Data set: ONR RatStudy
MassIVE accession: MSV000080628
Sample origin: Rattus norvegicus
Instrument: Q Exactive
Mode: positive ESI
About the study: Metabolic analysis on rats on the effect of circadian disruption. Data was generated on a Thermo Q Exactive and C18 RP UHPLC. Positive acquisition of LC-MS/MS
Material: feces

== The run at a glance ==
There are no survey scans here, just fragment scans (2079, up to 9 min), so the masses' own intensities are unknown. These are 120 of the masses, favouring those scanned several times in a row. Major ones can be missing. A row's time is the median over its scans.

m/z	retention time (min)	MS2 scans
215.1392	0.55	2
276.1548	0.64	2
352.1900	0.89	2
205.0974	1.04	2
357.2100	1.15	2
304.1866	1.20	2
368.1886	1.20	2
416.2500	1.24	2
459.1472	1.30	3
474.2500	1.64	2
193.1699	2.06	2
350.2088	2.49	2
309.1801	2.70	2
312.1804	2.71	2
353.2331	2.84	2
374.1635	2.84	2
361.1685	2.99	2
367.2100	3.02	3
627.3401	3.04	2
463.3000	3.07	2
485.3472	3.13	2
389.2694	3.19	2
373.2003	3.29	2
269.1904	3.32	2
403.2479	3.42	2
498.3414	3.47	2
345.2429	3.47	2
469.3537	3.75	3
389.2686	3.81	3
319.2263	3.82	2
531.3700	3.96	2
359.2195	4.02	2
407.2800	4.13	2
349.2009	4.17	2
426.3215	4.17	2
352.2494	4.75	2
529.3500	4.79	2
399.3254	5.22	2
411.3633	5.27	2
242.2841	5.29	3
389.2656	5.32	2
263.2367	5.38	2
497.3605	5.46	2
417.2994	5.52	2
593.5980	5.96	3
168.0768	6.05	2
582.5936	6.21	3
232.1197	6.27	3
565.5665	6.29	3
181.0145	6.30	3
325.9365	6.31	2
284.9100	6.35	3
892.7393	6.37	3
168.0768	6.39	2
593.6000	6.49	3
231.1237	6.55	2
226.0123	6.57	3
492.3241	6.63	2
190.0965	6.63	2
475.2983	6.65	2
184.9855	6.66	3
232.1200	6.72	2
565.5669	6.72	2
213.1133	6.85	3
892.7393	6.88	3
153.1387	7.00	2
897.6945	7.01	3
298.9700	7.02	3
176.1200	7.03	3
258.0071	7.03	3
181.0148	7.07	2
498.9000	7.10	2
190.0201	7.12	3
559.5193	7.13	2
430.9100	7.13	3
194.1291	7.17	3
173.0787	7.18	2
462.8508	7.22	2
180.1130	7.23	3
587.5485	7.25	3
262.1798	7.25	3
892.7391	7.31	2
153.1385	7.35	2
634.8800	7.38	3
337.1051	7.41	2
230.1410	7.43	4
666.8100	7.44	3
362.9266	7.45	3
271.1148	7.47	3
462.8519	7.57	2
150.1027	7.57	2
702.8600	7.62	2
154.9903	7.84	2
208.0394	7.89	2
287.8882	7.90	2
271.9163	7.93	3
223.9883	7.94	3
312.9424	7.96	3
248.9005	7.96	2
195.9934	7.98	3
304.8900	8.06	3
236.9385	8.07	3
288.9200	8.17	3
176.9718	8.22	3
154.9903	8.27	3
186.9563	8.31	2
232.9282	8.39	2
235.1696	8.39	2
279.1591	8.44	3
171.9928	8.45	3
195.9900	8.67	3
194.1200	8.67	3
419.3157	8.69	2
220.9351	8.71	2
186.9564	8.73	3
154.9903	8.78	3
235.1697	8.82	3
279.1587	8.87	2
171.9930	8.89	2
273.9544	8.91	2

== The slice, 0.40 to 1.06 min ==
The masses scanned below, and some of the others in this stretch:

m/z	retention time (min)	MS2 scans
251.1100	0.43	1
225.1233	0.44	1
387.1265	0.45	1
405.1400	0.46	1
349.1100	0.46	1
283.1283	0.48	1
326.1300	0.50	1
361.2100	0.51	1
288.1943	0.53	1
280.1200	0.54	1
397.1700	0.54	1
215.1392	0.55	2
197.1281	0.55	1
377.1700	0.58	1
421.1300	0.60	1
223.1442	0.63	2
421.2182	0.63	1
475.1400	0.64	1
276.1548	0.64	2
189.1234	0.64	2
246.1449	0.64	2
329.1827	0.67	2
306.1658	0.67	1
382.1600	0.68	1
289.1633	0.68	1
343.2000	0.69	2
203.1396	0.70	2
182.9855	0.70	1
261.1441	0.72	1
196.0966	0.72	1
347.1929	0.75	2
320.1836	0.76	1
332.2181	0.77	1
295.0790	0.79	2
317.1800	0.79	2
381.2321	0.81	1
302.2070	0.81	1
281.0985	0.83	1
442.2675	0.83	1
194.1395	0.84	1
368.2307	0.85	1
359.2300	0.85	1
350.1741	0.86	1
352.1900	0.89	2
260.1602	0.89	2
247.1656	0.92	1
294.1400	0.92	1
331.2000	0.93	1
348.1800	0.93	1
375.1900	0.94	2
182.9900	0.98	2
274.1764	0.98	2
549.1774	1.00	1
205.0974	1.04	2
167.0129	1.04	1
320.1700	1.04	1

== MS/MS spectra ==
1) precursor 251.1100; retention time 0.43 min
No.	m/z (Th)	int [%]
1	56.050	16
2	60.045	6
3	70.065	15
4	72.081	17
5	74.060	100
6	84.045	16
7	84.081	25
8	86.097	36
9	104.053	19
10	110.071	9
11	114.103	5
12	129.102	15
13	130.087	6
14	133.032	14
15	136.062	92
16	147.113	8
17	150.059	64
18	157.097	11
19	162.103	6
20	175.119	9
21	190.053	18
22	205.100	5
Low-mass fragments fit 147.113 C6H15N2O2+, 86.097 C5H12N+, 84.081 C5H10N+, 84.045 C4H6NO+, 74.060 C3H8NO+, 72.081 C4H10N+, 70.065 C4H8N+, 60.045 C2H6NO+. Commonly read as 86.097 (leucine or isoleucine immonium), 84.081 (lysine or pipecolate immonium), 84.045 (glutamate or glutamine fragment), though other structures fit. No formula scored well. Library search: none.

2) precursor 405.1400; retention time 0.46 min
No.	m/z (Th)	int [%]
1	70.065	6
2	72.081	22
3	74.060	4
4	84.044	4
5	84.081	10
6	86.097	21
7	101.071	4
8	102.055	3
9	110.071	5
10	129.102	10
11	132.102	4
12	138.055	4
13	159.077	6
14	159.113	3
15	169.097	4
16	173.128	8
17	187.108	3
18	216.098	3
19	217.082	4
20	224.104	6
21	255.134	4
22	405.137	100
Low-mass fragments fit 110.071 C5H8N3+, 102.055 C4H8NO2+, 101.071 C4H9N2O+, 86.097 C5H12N+, 84.081 C5H10N+, 84.044 C4H6NO+, 74.060 C3H8NO+, 72.081 C4H10N+, 70.065 C4H8N+. Commonly read as 110.071 (histidine immonium), 86.097 (leucine or isoleucine immonium), 84.081 (lysine or pipecolate immonium), though other structures fit. Formula candidates: C18H21N4O7+, score 0.20. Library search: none.

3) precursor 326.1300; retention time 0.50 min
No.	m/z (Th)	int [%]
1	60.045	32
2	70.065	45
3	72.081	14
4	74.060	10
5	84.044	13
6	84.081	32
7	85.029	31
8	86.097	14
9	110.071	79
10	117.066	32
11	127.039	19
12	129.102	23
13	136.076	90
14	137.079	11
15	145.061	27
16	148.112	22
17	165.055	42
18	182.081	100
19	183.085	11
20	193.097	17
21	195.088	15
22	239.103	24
Low-mass fragments fit 148.112 C10H14N+, 145.061 C5H9N2O3+, 117.066 C4H9N2O2+, 86.097 C5H12N+, 85.029 C4H5O2+, 84.081 C5H10N+, 84.044 C4H6NO+, 74.060 C3H8NO+, 72.081 C4H10N+, 70.065 C4H8N+, 60.045 C2H6NO+. Commonly read as 84.081 (lysine or pipecolate immonium), 70.065 (proline immonium), though other structures fit. No formula scored well. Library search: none.

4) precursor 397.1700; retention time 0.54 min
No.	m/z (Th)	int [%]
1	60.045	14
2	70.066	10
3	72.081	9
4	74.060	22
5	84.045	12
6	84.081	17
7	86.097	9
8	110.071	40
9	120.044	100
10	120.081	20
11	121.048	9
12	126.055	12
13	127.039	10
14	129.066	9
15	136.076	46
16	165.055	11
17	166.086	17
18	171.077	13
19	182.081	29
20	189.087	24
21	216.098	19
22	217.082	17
C15H26N4NaO7+; most likely C15H26N4O7 as [M+Na]+. No structure assigned. This ion alone may not settle the call. Confidence 0.83.
Peak formulas, by exact mass: m/z 60.045 C2H6NO+; m/z 70.066 C4H8N+; m/z 72.081 C4H10N+; m/z 74.060 C3H8NO+; m/z 84.045 C4H6NO+; m/z 84.081 C5H10N+; m/z 86.097 C5H12N+; m/z 110.071 C5H8N3+; m/z 120.044 C7H6NO+; m/z 120.081 C8H10N+; m/z 126.055 C6H8NO2+; m/z 127.039 C6H7O3+; m/z 129.066 C5H9N2O2+; m/z 136.076 C8H10NO+; m/z 165.055 C9H9O3+; m/z 166.086 C9H12NO2+; m/z 182.081 C9H12NO3+; m/z 189.087 C7H13N2O4+; m/z 216.098 C8H14N3O4+; m/z 217.082 C8H13N2O5+

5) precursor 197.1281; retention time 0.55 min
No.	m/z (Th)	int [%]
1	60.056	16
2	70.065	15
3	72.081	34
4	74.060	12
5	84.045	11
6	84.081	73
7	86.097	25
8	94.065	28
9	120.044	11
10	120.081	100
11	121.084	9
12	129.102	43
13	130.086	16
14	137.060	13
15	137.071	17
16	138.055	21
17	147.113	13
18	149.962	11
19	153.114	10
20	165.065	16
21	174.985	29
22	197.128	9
Tentative composition C10H17N2O2+. Confidence 0.80.
Peak formulas, by exact mass: m/z 70.065 C4H8N+; m/z 72.081 C4H10N+; m/z 74.060 C3H8NO+; m/z 84.045 C4H6NO+; m/z 84.081 C5H10N+; m/z 86.097 C5H12N+; m/z 94.065 C6H8N+; m/z 120.044 C7H6NO+; m/z 120.081 C8H10N+; m/z 129.102 C6H13N2O+; m/z 130.086 C6H12NO2+; m/z 137.060 C8H9O2+; m/z 137.071 C7H9N2O+; m/z 138.055 C7H8NO2+; m/z 147.113 C6H15N2O2+; m/z 197.128 C10H17N2O2+ (precursor)

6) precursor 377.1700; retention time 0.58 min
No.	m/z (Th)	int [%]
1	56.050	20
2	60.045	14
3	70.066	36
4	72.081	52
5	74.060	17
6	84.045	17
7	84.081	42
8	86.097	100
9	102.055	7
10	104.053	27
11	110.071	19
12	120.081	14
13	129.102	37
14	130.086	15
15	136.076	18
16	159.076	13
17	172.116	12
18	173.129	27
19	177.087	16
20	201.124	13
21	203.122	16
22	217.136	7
Low-mass fragments fit 159.076 C6H11N2O3+, 120.081 C8H10N+, 102.055 C4H8NO2+, 86.097 C5H12N+, 84.081 C5H10N+, 84.045 C4H6NO+, 74.060 C3H8NO+, 72.081 C4H10N+, 70.066 C4H8N+, 60.045 C2H6NO+, 56.050 C3H6N+. Commonly read as 86.097 (leucine or isoleucine immonium), 84.081 (lysine or pipecolate immonium), 84.045 (glutamate or glutamine fragment), though other structures fit. Formula candidates: C19H25N2O6+, score 0.28. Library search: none.

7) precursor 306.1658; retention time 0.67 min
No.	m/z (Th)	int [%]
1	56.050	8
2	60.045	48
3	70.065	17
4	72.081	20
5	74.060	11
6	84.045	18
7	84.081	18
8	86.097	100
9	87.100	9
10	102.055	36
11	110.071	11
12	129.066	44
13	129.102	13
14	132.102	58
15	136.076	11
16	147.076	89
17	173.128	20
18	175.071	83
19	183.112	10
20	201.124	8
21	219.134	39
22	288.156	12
C12H24N3O6+; most likely C12H23N3O6 as [M+H]+. No structure assigned. Confidence 0.97. Likely class: Polypeptides.
Peak formulas, by exact mass: m/z 56.050 C3H6N+; m/z 60.045 C2H6NO+; m/z 70.065 C4H8N+; m/z 72.081 C4H10N+; m/z 74.060 C3H8NO+; m/z 84.045 C4H6NO+; m/z 84.081 C5H10N+; m/z 86.097 C5H12N+; m/z 102.055 C4H8NO2+; m/z 110.071 C5H8N3+; m/z 129.066 C5H9N2O2+; m/z 129.102 C6H13N2O+; m/z 132.102 C6H14NO2+; m/z 136.076 C8H10NO+; m/z 147.076 C5H11N2O3+; m/z 173.128 C8H17N2O2+; m/z 175.071 C6H11N2O4+; m/z 183.112 C9H15N2O2+; m/z 201.124 C9H17N2O3+; m/z 219.134 C9H19N2O4+; m/z 288.156 C12H22N3O5+
Structure candidates for C12H23N3O6 [M+H]+, most likely first: 49% Ser-Ser-Leu, CC(C)CC(NC(=O)C(CO)NC(=O)C(N)CO)C(=O)O; 10% Ser-Ser-Ile, CCC(C)C(NC(=O)C(CO)NC(=O)C(N)CO)C(=O)O; 41% other

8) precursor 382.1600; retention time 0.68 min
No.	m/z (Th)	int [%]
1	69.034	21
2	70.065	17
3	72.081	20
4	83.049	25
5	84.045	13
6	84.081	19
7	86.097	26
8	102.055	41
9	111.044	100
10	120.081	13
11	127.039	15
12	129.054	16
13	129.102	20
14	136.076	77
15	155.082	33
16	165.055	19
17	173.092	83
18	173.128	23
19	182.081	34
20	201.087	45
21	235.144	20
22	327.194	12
Tentatively Ala-Glu-Tyr, CC(N)C(=O)NC(CCC(=O)O)C(=O)NC(Cc1ccc(O)cc1)C(=O)O or a related isomer (C17H23N3O7, [M+H]+). Confidence 0.51.
Peak formulas, by exact mass: m/z 69.034 C4H5O+; m/z 70.065 C4H8N+; m/z 72.081 C4H10N+; m/z 83.049 C5H7O+; m/z 84.045 C4H6NO+; m/z 84.081 C5H10N+; m/z 86.097 C5H12N+; m/z 102.055 C4H8NO2+; m/z 111.044 C6H7O2+; m/z 120.081 C8H10N+; m/z 127.039 C6H7O3+; m/z 129.054 C6H9O3+; m/z 129.102 C6H13N2O+; m/z 136.076 C8H10NO+; m/z 155.082 C7H11N2O2+; m/z 165.055 C9H9O3+; m/z 173.092 C7H13N2O3+; m/z 173.128 C8H17N2O2+; m/z 182.081 C9H12NO3+; m/z 201.087 C8H13N2O4+; m/z 235.144 C13H19N2O2+
Structure candidates for C17H23N3O7 [M+H]+, most likely first: 10% Ala-Glu-Tyr, CC(N)C(=O)NC(CCC(=O)O)C(=O)NC(Cc1ccc(O)cc1)C(=O)O; 90% other

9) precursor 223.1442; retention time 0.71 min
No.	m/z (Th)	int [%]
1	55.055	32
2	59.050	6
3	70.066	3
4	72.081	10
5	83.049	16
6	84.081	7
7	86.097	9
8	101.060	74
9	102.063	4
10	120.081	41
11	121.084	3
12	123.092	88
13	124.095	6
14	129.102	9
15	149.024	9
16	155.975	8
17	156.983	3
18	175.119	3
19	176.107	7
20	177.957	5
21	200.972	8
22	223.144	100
Composition C12H19N2O2+; not identified further. Confidence 0.97.
Peak formulas, by exact mass: m/z 55.055 C4H7+; m/z 59.050 C3H7O+; m/z 72.081 C4H10N+; m/z 83.049 C5H7O+; m/z 84.081 C5H10N+; m/z 86.097 C5H12N+; m/z 101.060 C5H9O2+; m/z 120.081 C8H10N+; m/z 123.092 C7H11N2+; m/z 129.102 C6H13N2O+; m/z 176.107 C11H14NO+; m/z 223.144 C12H19N2O2+ (precursor)

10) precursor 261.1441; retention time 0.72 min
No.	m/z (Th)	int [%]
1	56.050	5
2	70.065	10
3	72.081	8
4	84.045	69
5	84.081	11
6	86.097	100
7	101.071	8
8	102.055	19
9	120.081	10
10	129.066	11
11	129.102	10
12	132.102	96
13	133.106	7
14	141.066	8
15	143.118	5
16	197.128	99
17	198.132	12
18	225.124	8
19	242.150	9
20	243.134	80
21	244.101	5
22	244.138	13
C11H21N2O5+; most likely C11H20N2O5 as [M+H]+. No structure assigned. Confidence 0.97.
Peak formulas, by exact mass: m/z 56.050 C3H6N+; m/z 70.065 C4H8N+; m/z 72.081 C4H10N+; m/z 84.045 C4H6NO+; m/z 84.081 C5H10N+; m/z 86.097 C5H12N+; m/z 101.071 C4H9N2O+; m/z 102.055 C4H8NO2+; m/z 120.081 C8H10N+; m/z 129.066 C5H9N2O2+; m/z 129.102 C6H13N2O+; m/z 132.102 C6H14NO2+; m/z 141.066 C6H9N2O2+; m/z 143.118 C7H15N2O+; m/z 197.128 C10H17N2O2+; m/z 225.124 C11H17N2O3+; m/z 243.134 C11H19N2O4+
Structure candidates for C11H20N2O5 [M+H]+, most likely first: 43% glutamylisoleucine, CCC(C)C(NC(=O)C(N)CCC(=O)O)C(=O)O; 3% Glu-Leu, CC(C)CC(NC(=O)C(N)CCC(=O)O)C(=O)O; 3% gamma-Glu-Ile, CCC(C)C(NC(=O)CCC(N)C(=O)O)C(=O)O; 51% other

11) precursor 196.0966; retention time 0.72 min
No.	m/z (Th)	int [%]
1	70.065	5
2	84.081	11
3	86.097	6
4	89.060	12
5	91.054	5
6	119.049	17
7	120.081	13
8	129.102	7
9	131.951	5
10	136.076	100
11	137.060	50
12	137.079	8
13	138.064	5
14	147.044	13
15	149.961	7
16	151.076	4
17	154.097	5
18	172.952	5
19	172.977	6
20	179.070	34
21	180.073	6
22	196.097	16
Formula C10H13NO3, ion [M+H]+. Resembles Tyrosine methyl ester (C(=O)(OC)C(N)Cc1ccc(O)cc1) but not peak for peak; possibly an isomer.
Peak formulas, by exact mass: m/z 91.054 C7H7+; m/z 119.049 C8H7O+; m/z 136.076 C8H10NO+; m/z 137.060 C8H9O2+; m/z 147.044 C9H7O2+; m/z 151.076 C9H11O2+; m/z 179.070 C10H11O3+; m/z 196.097 C10H14NO3+ (precursor)

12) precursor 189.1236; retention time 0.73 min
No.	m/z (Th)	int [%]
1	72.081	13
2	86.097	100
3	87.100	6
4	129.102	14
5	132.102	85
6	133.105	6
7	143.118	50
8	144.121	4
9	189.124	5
Composition C8H17N2O3+; not identified further. Confidence 1.00.
Peak formulas, by exact mass: m/z 72.081 C4H10N+; m/z 86.097 C5H12N+; m/z 129.102 C6H13N2O+; m/z 132.102 C6H14NO2+; m/z 143.118 C7H15N2O+; m/z 189.124 C8H17N2O3+ (precursor)

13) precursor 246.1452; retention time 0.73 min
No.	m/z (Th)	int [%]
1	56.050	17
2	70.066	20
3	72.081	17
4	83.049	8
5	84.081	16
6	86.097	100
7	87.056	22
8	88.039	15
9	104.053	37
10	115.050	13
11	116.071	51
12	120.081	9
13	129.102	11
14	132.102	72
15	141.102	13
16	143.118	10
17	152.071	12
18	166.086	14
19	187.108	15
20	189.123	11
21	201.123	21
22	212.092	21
C10H20N3O4+; most likely C10H19N3O4 as [M+H]+. No structure assigned. Confidence 0.99.
Peak formulas, by exact mass: m/z 56.050 C3H6N+; m/z 70.066 C4H8N+; m/z 72.081 C4H10N+; m/z 83.049 C5H7O+; m/z 84.081 C5H10N+; m/z 86.097 C5H12N+; m/z 87.056 C3H7N2O+; m/z 88.039 C3H6NO2+; m/z 115.050 C4H7N2O2+; m/z 116.071 C5H10NO2+; m/z 120.081 C8H10N+; m/z 129.102 C6H13N2O+; m/z 132.102 C6H14NO2+; m/z 141.102 C7H13N2O+; m/z 143.118 C7H15N2O+; m/z 152.071 C8H10NO2+; m/z 166.086 C9H12NO2+; m/z 187.108 C8H15N2O3+; m/z 189.123 C8H17N2O3+; m/z 201.123 C9H17N2O3+
Structure candidates for C10H19N3O4 [M+H]+, most likely first: 11% Gly-Gly-Ile, CCC(C)C(NC(=O)CNC(=O)CN)C(=O)O; 7% Gly-Gly-Leu, CC(C)CC(NC(=O)CNC(=O)CN)C(=O)O; 82% other

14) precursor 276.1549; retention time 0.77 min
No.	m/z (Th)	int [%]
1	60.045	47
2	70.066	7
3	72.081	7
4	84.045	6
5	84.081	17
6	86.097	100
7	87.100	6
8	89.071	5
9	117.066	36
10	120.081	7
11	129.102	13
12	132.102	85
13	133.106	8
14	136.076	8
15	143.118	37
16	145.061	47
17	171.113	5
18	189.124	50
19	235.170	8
C11H22N3O5+; most likely C11H21N3O5 as [M+H]+. No structure assigned. Confidence 1.00.
Peak formulas, by exact mass: m/z 60.045 C2H6NO+; m/z 70.066 C4H8N+; m/z 72.081 C4H10N+; m/z 84.045 C4H6NO+; m/z 84.081 C5H10N+; m/z 86.097 C5H12N+; m/z 89.071 C3H9N2O+; m/z 117.066 C4H9N2O2+; m/z 120.081 C8H10N+; m/z 129.102 C6H13N2O+; m/z 132.102 C6H14NO2+; m/z 136.076 C8H10NO+; m/z 143.118 C7H15N2O+; m/z 145.061 C5H9N2O3+; m/z 171.113 C8H15N2O2+; m/z 189.124 C8H17N2O3+
Structure candidates for C11H21N3O5 [M+H]+, most likely first: 45% Ser-Gly-Leu, CC(C)CC(NC(=O)CNC(=O)C(N)CO)C(=O)O; 5% Ser-Gly-Ile, CCC(C)C(NC(=O)CNC(=O)C(N)CO)C(=O)O; 50% other

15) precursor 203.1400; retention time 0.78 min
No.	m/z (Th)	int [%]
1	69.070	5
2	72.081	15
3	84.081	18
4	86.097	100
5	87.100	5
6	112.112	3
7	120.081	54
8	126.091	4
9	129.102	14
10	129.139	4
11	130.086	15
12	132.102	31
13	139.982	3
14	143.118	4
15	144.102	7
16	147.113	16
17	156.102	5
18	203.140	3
C9H19N2O3+; most likely C9H18N2O3 as [M+H]+. No structure assigned. Confidence 0.95. Likely class: Carboxylic acids and derivatives.
Peak formulas, by exact mass: m/z 69.070 C5H9+; m/z 72.081 C4H10N+; m/z 84.081 C5H10N+; m/z 86.097 C5H12N+; m/z 120.081 C8H10N+; m/z 129.102 C6H13N2O+; m/z 130.086 C6H12NO2+; m/z 132.102 C6H14NO2+; m/z 143.118 C7H15N2O+; m/z 144.102 C7H14NO2+; m/z 147.113 C6H15N2O2+; m/z 156.102 C8H14NO2+; m/z 203.140 C9H19N2O3+ (precursor)
Structure candidates for C9H18N2O3 [M+H]+, most likely first: 13% Ala-Ile, CCC(C)C(NC(=O)C(C)N)C(=O)O; 4% Ala-Leu, CC(C)CC(NC(=O)C(C)N)C(=O)O; 83% other

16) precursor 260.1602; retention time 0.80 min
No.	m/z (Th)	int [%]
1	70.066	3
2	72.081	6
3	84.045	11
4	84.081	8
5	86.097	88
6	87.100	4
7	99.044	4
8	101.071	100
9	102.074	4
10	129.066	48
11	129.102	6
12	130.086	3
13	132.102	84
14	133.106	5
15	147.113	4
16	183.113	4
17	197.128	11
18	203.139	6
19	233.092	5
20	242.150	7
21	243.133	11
C11H22N3O4+; most likely C11H21N3O4 as [M+H]+. No structure assigned. Confidence 1.00. Likely class: Carboxylic acids and derivatives.
Peak formulas, by exact mass: m/z 72.081 C4H10N+; m/z 84.045 C4H6NO+; m/z 84.081 C5H10N+; m/z 86.097 C5H12N+; m/z 101.071 C4H9N2O+; m/z 129.066 C5H9N2O2+; m/z 129.102 C6H13N2O+; m/z 132.102 C6H14NO2+; m/z 197.128 C10H17N2O2+; m/z 203.139 C9H19N2O3+; m/z 242.150 C11H20N3O3+; m/z 243.133 C11H19N2O4+

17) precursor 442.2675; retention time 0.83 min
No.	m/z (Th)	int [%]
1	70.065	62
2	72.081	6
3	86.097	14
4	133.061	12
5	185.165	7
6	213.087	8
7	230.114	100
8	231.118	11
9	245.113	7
C20H36N5O6+; most likely C20H35N5O6 as [M+H]+. No structure assigned. Confidence 0.98.
Peak formulas, by exact mass: m/z 70.065 C4H8N+; m/z 72.081 C4H10N+; m/z 86.097 C5H12N+; m/z 133.061 C4H9N2O3+; m/z 185.165 C10H21N2O+; m/z 213.087 C9H13N2O4+; m/z 230.114 C9H16N3O4+; m/z 245.113 C10H17N2O5+
Structure candidates for C20H35N5O6 [M+H]+, most likely first: 7% CC(C)CC(N)C(=O)NC(C(=O)N1CCCC1C(=O)NC(CC(N)=O)C(=O)O)C(C)C (in silico); 4% CCC(C)C(N)C(=O)NC(C(=O)N1CCCC1C(=O)NC(CC(N)=O)C(=O)O)C(C)C (in silico); 89% other

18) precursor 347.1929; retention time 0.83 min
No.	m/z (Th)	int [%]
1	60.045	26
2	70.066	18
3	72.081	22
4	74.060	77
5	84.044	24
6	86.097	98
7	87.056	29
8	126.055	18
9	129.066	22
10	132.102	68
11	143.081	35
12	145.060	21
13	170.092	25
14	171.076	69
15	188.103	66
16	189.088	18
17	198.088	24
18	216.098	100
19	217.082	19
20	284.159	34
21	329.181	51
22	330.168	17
C14H27N4O6+; most likely C14H26N4O6 as [M+H]+. No structure assigned. Confidence 0.98. Likely class: Polypeptides.
Peak formulas, by exact mass: m/z 60.045 C2H6NO+; m/z 70.066 C4H8N+; m/z 72.081 C4H10N+; m/z 74.060 C3H8NO+; m/z 84.044 C4H6NO+; m/z 86.097 C5H12N+; m/z 87.056 C3H7N2O+; m/z 126.055 C6H8NO2+; m/z 129.066 C5H9N2O2+; m/z 132.102 C6H14NO2+; m/z 143.081 C6H11N2O2+; m/z 145.060 C5H9N2O3+; m/z 170.092 C7H12N3O2+; m/z 171.076 C7H11N2O3+; m/z 188.103 C7H14N3O3+; m/z 189.088 C7H13N2O4+; m/z 198.088 C8H12N3O3+; m/z 216.098 C8H14N3O4+; m/z 217.082 C8H13N2O5+; m/z 284.159 C13H22N3O4+; m/z 329.181 C14H25N4O5+; m/z 330.168 C14H24N3O6+
Structure candidates for C14H26N4O6 [M+H]+, most likely first: 13% Asn-Thr-Leu, CC(C)CC(NC(=O)C(NC(=O)C(N)CC(N)=O)C(C)O)C(=O)O; 6% Asn-Thr-Ile, CCC(C)C(NC(=O)C(NC(=O)C(N)CC(N)=O)C(C)O)C(=O)O; 81% other

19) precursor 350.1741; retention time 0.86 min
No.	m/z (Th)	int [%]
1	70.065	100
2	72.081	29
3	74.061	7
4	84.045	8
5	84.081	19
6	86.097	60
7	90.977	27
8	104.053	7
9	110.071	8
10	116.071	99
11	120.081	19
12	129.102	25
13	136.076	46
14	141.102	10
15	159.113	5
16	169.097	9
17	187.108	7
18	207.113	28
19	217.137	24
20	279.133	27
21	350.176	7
C17H24N3O5+; most likely C17H23N3O5 as [M+H]+. No structure assigned. Confidence 0.95.
Peak formulas, by exact mass: m/z 70.065 C4H8N+; m/z 72.081 C4H10N+; m/z 74.061 C3H8NO+; m/z 84.045 C4H6NO+; m/z 84.081 C5H10N+; m/z 86.097 C5H12N+; m/z 110.071 C5H8N3+; m/z 116.071 C5H10NO2+; m/z 120.081 C8H10N+; m/z 129.102 C6H13N2O+; m/z 136.076 C8H10NO+; m/z 141.102 C7H13N2O+; m/z 159.113 C7H15N2O2+; m/z 169.097 C8H13N2O2+; m/z 187.108 C8H15N2O3+; m/z 207.113 C11H15N2O2+; m/z 279.133 C14H19N2O4+
Structure candidates for C17H23N3O5 [M+H]+, most likely first: 10% Ala-Tyr-Pro, CC(N)C(=O)NC(Cc1ccc(O)cc1)C(=O)N1CCCC1C(=O)O; 9% Tyr-Ala-Pro, CC(NC(=O)C(N)Cc1ccc(O)cc1)C(=O)N1CCCC1C(=O)O; 81% other

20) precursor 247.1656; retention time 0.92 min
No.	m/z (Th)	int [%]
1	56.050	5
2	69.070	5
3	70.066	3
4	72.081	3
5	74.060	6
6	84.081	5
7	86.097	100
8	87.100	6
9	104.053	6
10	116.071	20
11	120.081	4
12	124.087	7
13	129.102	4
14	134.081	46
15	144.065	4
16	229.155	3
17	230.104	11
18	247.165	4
C11H23N2O4+; most likely C11H22N2O4 as [M+H]+. No structure assigned. Confidence 1.00.
Peak formulas, by exact mass: m/z 56.050 C3H6N+; m/z 69.070 C5H9+; m/z 74.060 C3H8NO+; m/z 84.081 C5H10N+; m/z 86.097 C5H12N+; m/z 116.071 C5H10NO2+; m/z 134.081 C5H12NO3+; m/z 247.165 C11H23N2O4+ (precursor)

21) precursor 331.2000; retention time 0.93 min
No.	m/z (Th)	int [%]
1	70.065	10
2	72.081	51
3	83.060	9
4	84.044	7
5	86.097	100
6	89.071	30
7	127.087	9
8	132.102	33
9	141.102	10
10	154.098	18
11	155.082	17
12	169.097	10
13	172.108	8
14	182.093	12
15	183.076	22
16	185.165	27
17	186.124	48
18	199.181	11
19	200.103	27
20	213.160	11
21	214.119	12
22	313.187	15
C14H27N4O5+; most likely C14H26N4O5 as [M+H]+. No structure assigned. Confidence 0.90.
Peak formulas, by exact mass: m/z 70.065 C4H8N+; m/z 72.081 C4H10N+; m/z 83.060 C4H7N2+; m/z 84.044 C4H6NO+; m/z 86.097 C5H12N+; m/z 89.071 C3H9N2O+; m/z 127.087 C6H11N2O+; m/z 132.102 C6H14NO2+; m/z 141.102 C7H13N2O+; m/z 154.098 C7H12N3O+; m/z 155.082 C7H11N2O2+; m/z 169.097 C8H13N2O2+; m/z 172.108 C7H14N3O2+; m/z 182.093 C8H12N3O2+; m/z 183.076 C8H11N2O3+; m/z 185.165 C10H21N2O+; m/z 186.124 C8H16N3O2+; m/z 199.181 C11H23N2O+; m/z 200.103 C8H14N3O3+; m/z 213.160 C11H21N2O2+; m/z 214.119 C9H16N3O3+; m/z 313.187 C14H25N4O4+
Structure candidates for C14H26N4O5 [M+H]+, most likely first: 6% Gln-Ala-Ile, CCC(C)C(NC(=O)C(C)NC(=O)C(N)CCC(N)=O)C(=O)O; 5% Gln-Ala-Leu, CC(C)CC(NC(=O)C(C)NC(=O)C(N)CCC(N)=O)C(=O)O; 89% other

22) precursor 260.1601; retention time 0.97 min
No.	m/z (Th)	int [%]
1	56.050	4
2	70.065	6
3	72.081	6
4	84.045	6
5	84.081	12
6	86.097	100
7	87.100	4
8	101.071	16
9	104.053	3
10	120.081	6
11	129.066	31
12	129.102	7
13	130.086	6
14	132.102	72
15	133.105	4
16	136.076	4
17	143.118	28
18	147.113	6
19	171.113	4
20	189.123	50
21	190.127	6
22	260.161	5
Level 3: related to the [M+H]+ ion of Gly-Ile, CCC(C)C(NC(=O)CN)C(=O)O, with +C3H5NO (+71.0371 Da). Formula C11H21N3O4, [M+H]+. Likely change: an alanine-size residue added. The formula is firmer than the structure.
Peak formulas, by exact mass: m/z 56.050 C3H6N+; m/z 70.065 C4H8N+; m/z 72.081 C4H10N+; m/z 84.045 C4H6NO+; m/z 84.081 C5H10N+; m/z 86.097 C5H12N+; m/z 120.081 C8H10N+; m/z 129.102 C6H13N2O+; m/z 130.086 C6H12NO2+; m/z 132.102 C6H14NO2+; m/z 143.118 C7H15N2O+; m/z 147.113 C6H15N2O2+; m/z 171.113 C8H15N2O2+; m/z 189.123 C8H17N2O3+; m/z 260.161 C11H22N3O4+ (precursor)

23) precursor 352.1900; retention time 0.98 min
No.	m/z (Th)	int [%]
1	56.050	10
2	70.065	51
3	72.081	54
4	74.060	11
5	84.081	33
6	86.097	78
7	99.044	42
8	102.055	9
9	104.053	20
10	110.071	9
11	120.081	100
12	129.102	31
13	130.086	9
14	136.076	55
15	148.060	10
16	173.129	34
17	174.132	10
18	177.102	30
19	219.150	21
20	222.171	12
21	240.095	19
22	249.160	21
Low-mass fragments fit 120.081 C8H10N+, 102.055 C4H8NO2+, 86.097 C5H12N+, 84.081 C5H10N+, 74.060 C3H8NO+, 72.081 C4H10N+, 70.065 C4H8N+, 56.050 C3H6N+. Commonly read as 120.081 (phenylalanine immonium), 86.097 (leucine or isoleucine immonium), 84.081 (lysine or pipecolate immonium), though other structures fit. Formula candidates: C14H30N3O5S+, score 0.11. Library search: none.

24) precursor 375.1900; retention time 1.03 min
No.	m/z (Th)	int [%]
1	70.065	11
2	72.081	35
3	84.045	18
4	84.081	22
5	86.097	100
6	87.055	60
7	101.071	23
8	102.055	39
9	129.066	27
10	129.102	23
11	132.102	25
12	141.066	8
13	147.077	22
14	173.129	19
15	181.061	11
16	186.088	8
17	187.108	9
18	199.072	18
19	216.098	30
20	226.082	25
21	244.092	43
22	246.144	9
C15H27N4O7+; most likely C15H26N4O7 as [M+H]+. No structure assigned. Confidence 0.95.
Peak formulas, by exact mass: m/z 70.065 C4H8N+; m/z 72.081 C4H10N+; m/z 84.045 C4H6NO+; m/z 84.081 C5H10N+; m/z 86.097 C5H12N+; m/z 87.055 C3H7N2O+; m/z 101.071 C4H9N2O+; m/z 102.055 C4H8NO2+; m/z 129.066 C5H9N2O2+; m/z 129.102 C6H13N2O+; m/z 132.102 C6H14NO2+; m/z 141.066 C6H9N2O2+; m/z 147.077 C5H11N2O3+; m/z 173.129 C8H17N2O2+; m/z 181.061 C8H9N2O3+; m/z 186.088 C7H12N3O3+; m/z 187.108 C8H15N2O3+; m/z 199.072 C8H11N2O4+; m/z 216.098 C8H14N3O4+; m/z 226.082 C9H12N3O4+; m/z 244.092 C9H14N3O5+; m/z 246.144 C10H20N3O4+

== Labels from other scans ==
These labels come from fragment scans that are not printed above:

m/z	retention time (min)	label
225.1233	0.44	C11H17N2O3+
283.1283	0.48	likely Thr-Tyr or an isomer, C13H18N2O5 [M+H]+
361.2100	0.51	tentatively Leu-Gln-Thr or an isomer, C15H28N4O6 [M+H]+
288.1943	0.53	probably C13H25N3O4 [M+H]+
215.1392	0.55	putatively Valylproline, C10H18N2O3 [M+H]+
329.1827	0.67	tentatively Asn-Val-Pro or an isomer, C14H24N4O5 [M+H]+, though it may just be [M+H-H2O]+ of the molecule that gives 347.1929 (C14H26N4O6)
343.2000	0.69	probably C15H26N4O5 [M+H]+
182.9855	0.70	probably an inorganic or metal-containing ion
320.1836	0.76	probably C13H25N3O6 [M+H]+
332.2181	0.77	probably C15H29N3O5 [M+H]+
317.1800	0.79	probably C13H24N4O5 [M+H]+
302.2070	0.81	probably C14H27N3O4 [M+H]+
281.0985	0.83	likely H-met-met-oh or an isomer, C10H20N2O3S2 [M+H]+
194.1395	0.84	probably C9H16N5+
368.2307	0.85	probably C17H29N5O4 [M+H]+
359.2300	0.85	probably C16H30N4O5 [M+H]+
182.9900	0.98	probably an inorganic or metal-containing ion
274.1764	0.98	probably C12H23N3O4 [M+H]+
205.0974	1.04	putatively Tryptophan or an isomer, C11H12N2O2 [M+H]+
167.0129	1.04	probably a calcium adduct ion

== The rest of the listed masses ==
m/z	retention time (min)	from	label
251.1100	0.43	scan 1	not assigned
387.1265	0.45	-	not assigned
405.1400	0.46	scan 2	not assigned
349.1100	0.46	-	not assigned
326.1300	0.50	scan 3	not assigned
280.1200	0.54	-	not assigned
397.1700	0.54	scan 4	probably C15H26N4O7 [M+Na]+
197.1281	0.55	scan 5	tentatively C10H17N2O2+
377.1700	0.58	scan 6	not assigned
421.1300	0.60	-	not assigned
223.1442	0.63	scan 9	C12H19N2O2+
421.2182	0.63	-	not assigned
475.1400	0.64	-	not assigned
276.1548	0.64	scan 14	probably C11H21N3O5 [M+H]+
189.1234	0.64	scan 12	C8H17N2O3+
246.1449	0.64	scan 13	probably C10H19N3O4 [M+H]+
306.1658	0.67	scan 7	probably C12H23N3O6 [M+H]+
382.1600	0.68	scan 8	tentatively Ala-Glu-Tyr or an isomer, C17H23N3O7 [M+H]+
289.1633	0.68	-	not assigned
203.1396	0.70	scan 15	probably C9H18N2O3 [M+H]+
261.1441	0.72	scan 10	probably C11H20N2O5 [M+H]+
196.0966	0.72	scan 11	tentatively Tyrosine methyl ester or an isomer, C10H13NO3 [M+H]+
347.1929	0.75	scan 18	probably C14H26N4O6 [M+H]+
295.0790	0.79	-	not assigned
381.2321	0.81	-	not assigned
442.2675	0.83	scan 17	probably C20H35N5O6 [M+H]+
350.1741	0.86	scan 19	probably C17H23N3O5 [M+H]+
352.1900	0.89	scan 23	not assigned
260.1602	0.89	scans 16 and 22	probably C11H21N3O4 [M+H]+
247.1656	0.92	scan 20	probably C11H22N2O4 [M+H]+
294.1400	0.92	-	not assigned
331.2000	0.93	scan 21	probably C14H26N4O5 [M+H]+
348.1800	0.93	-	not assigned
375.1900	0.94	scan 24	probably C15H26N4O7 [M+H]+
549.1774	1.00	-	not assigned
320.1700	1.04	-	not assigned